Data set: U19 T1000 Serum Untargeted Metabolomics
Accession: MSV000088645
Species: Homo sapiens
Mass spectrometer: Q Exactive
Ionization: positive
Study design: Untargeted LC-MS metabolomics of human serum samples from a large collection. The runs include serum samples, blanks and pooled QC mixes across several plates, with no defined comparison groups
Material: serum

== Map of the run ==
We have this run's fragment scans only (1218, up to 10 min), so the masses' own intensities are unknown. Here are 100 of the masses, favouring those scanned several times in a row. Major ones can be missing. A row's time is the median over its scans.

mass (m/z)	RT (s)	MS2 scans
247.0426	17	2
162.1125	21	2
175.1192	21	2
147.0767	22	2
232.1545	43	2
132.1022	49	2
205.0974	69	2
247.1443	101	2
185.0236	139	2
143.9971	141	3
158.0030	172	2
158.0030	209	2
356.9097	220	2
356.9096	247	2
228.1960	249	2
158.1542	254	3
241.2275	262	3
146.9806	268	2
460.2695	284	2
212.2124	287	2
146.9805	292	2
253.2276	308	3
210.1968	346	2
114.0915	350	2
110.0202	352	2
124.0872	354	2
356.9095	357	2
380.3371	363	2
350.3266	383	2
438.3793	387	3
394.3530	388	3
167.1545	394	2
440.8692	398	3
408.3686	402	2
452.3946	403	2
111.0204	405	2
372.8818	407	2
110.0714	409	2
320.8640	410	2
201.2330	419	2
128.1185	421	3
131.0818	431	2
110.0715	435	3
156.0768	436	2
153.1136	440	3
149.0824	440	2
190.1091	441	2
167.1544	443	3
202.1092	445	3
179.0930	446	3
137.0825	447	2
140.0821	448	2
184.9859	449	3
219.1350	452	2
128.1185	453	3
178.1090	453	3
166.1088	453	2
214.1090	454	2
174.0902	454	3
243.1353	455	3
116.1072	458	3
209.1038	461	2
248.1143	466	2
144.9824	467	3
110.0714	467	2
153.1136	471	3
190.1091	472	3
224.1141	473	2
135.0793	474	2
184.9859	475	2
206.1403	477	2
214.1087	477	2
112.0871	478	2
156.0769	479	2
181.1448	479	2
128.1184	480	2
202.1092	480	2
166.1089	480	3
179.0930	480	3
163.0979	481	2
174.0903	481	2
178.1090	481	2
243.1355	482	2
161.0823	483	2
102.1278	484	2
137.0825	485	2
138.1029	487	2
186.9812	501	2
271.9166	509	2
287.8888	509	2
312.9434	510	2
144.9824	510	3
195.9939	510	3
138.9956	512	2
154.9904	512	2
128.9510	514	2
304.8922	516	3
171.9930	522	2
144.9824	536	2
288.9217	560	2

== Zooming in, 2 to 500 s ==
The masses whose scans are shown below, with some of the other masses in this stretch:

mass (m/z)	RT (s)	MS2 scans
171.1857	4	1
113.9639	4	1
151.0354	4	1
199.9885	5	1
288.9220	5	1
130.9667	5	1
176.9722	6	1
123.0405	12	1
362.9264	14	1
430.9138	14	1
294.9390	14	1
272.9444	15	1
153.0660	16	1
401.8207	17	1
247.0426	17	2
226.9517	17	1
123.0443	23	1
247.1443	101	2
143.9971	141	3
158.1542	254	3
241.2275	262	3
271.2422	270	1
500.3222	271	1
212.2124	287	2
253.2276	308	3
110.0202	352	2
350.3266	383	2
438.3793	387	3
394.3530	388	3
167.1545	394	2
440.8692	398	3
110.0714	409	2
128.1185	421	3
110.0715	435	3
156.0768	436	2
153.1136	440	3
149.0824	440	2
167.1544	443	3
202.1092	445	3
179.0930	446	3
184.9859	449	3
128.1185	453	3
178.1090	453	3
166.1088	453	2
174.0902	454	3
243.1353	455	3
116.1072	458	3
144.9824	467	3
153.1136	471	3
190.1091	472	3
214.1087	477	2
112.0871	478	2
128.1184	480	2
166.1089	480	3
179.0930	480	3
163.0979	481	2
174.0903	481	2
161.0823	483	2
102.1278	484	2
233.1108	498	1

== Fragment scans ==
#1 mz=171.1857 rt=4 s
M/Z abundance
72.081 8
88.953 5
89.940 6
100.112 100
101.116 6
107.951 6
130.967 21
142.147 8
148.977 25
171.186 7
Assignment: Ion C10H23N2+, likely [M+H]+ of C10H22N2; structure open. This scan alone may not settle the call. Confidence 0.83.
Assigned peaks: 72.081 = C4H10N+ (loss of C6H13N) | 100.112 = C6H14N+ (loss of C4H9N) | 171.186 = precursor
Possible structures for C10H22N2 [M+H]+ (probability): N,N,N',N'-tetraethylethene-1,2-diamine, CCN(C=CN(CC)CC)CC: 0.16 | other: 0.84

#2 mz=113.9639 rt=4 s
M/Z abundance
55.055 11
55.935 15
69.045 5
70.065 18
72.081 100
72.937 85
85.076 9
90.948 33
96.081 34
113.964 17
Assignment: Reads as iron adduct ion (FeC2H4NO+). This scan alone may not settle the call. Confidence 0.95.

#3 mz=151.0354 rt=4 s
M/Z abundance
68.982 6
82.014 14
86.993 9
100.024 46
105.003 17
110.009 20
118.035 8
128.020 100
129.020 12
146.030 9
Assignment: Reads as magnesium adduct ion (MgC5H7N2O2+). Confidence 0.79.

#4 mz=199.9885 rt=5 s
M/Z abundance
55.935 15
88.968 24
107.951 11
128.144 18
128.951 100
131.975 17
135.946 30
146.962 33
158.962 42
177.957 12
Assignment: Reads as inorganic or metal-containing ion. Confidence 0.80.

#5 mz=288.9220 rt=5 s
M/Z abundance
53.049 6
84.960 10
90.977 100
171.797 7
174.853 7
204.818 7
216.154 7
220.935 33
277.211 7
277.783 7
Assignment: Reads as inorganic or metal-containing ion. Confidence 0.65.

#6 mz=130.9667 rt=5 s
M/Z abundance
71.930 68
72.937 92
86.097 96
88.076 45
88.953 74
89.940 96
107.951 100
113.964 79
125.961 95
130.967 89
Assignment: Reads as iron adduct ion (FeC2H5NO2+). Confidence 0.97.

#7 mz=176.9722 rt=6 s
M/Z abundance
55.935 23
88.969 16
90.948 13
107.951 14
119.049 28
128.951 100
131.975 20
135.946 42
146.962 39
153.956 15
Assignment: Reads as inorganic or metal-containing ion. Confidence 0.80.

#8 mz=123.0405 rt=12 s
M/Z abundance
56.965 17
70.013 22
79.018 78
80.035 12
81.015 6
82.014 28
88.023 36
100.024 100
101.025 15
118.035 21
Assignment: Reads as magnesium adduct ion (MgC4H7N2O+). This scan alone may not settle the call. Confidence 0.85.

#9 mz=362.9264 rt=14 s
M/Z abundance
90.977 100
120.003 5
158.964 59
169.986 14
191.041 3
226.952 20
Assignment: Reads as salt cluster ion. Confidence 0.94.

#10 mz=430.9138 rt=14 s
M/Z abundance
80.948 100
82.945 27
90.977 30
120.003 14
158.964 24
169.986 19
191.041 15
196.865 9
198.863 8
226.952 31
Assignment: Reads as salt cluster ion. Confidence 0.80.

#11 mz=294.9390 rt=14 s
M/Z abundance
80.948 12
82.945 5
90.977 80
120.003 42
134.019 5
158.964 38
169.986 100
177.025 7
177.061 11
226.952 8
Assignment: Reads as salt cluster ion. Confidence 0.97.

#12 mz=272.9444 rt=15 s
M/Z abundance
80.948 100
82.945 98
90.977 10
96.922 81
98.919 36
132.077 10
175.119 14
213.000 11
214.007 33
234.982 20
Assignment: Reads as inorganic or metal-containing ion. This scan alone may not settle the call. Confidence 0.78.

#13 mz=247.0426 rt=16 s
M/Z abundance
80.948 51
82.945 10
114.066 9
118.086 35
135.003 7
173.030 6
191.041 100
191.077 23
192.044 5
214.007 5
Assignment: No annotation.

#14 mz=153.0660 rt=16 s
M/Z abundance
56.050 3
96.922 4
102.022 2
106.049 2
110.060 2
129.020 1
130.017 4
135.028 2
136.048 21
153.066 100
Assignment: Ion C7H9N2O2+, likely [M+H]+ of C7H8N2O2; structure open.

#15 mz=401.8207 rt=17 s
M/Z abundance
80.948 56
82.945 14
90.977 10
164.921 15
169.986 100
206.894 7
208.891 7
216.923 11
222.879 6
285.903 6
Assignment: Reads as inorganic or metal-containing ion. Confidence 0.65.

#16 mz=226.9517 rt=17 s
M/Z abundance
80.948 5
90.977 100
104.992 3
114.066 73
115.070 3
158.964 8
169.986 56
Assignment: Reads as salt cluster ion. Confidence 0.80.

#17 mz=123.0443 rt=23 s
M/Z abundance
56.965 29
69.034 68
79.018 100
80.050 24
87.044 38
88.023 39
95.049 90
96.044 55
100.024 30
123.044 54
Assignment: The ion is C7H7O2+. May be an in-source fragment. Confidence 0.96.
Assigned peaks: 69.034 = C4H5O+ (loss of C3H2O) | 79.018 = C5H3O+ (loss of C2H4O) | 95.049 = C6H7O+ (loss of CO) | 123.044 = precursor

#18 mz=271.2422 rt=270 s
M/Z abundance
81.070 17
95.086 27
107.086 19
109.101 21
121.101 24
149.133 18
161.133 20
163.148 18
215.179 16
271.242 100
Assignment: The ion is C20H31+. Confidence 1.00.
Assigned peaks: 81.070 = C6H9+ | 95.086 = C7H11+ | 107.086 = C8H11+ | 109.101 = C8H13+ | 121.101 = C9H13+ | 149.133 = C11H17+ | 161.133 = C12H17+ | 163.148 = C12H19+ | 215.179 = C16H23+ (loss of C4H8) | 271.242 = precursor

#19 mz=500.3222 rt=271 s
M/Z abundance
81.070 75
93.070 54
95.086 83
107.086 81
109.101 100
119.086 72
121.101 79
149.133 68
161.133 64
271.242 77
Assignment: Ion C26H46NO8+, likely [M+NH4]+ of C26H42O8; structure open. Confidence 0.96.
Assigned peaks: 81.070 = C6H9+ | 93.070 = C7H9+ | 95.086 = C7H11+ | 107.086 = C8H11+ | 109.101 = C8H13+ | 119.086 = C9H11+ | 121.101 = C9H13+ | 149.133 = C11H17+ | 161.133 = C12H17+ | 271.242 = C20H31+

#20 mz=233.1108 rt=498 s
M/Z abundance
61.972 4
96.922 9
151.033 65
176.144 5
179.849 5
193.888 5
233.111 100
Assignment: Ion C13H17N2S+, likely [M+H]+ of C13H16N2S; structure open. Confidence 0.95.
Assigned peaks: 151.033 = C7H7N2S+ (loss of C6H10) | 233.111 = precursor

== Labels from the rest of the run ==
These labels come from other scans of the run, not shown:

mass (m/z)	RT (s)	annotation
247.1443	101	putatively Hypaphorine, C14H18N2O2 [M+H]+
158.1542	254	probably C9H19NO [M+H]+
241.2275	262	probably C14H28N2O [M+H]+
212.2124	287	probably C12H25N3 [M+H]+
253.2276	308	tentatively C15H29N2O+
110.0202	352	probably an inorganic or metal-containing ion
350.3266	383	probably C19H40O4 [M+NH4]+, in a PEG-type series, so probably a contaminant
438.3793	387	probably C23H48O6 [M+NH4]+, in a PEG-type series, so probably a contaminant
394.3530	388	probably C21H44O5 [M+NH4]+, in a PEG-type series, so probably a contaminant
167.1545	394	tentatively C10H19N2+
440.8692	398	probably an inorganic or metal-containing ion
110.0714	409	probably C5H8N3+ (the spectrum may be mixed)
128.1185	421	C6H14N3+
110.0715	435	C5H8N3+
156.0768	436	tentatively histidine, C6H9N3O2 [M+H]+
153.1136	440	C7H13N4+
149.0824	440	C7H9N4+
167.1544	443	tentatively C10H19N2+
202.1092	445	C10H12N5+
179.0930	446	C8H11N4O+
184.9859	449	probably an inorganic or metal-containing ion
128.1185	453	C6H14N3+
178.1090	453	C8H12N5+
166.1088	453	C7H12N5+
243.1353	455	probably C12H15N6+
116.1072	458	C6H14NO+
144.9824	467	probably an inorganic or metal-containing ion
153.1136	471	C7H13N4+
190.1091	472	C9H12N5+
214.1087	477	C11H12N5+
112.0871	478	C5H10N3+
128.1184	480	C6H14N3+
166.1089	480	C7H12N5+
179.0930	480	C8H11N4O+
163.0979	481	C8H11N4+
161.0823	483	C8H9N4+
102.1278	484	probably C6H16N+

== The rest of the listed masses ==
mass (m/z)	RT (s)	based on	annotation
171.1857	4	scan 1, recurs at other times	probably C10H22N2 [M+H]+ (perhaps background, or a peak's tail)
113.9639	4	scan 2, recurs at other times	probably an iron adduct ion (perhaps background, or a peak's tail)
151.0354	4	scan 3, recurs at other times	probably a magnesium adduct ion (perhaps background, or a peak's tail)
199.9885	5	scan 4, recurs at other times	probably an inorganic or metal-containing ion (perhaps background, or a peak's tail)
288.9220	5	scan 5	probably an inorganic or metal-containing ion
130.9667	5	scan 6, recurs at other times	probably an iron adduct ion (perhaps background, or a peak's tail)
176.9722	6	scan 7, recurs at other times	probably an inorganic or metal-containing ion (perhaps background, or a peak's tail)
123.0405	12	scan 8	probably a magnesium adduct ion
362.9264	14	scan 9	probably a salt cluster ion
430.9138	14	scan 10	probably a salt cluster ion
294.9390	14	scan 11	probably a salt cluster ion
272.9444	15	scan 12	probably an inorganic or metal-containing ion
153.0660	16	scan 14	probably C7H8N2O2 [M+H]+
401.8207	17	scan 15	probably an inorganic or metal-containing ion
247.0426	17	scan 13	unknown
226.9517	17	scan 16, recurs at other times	probably a salt cluster ion (perhaps background, or a peak's tail)
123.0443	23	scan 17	C7H7O2+
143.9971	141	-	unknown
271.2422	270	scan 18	C20H31+
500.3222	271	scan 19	probably C26H42O8 [M+NH4]+
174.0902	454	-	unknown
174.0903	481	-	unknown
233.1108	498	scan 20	probably C13H16N2S [M+H]+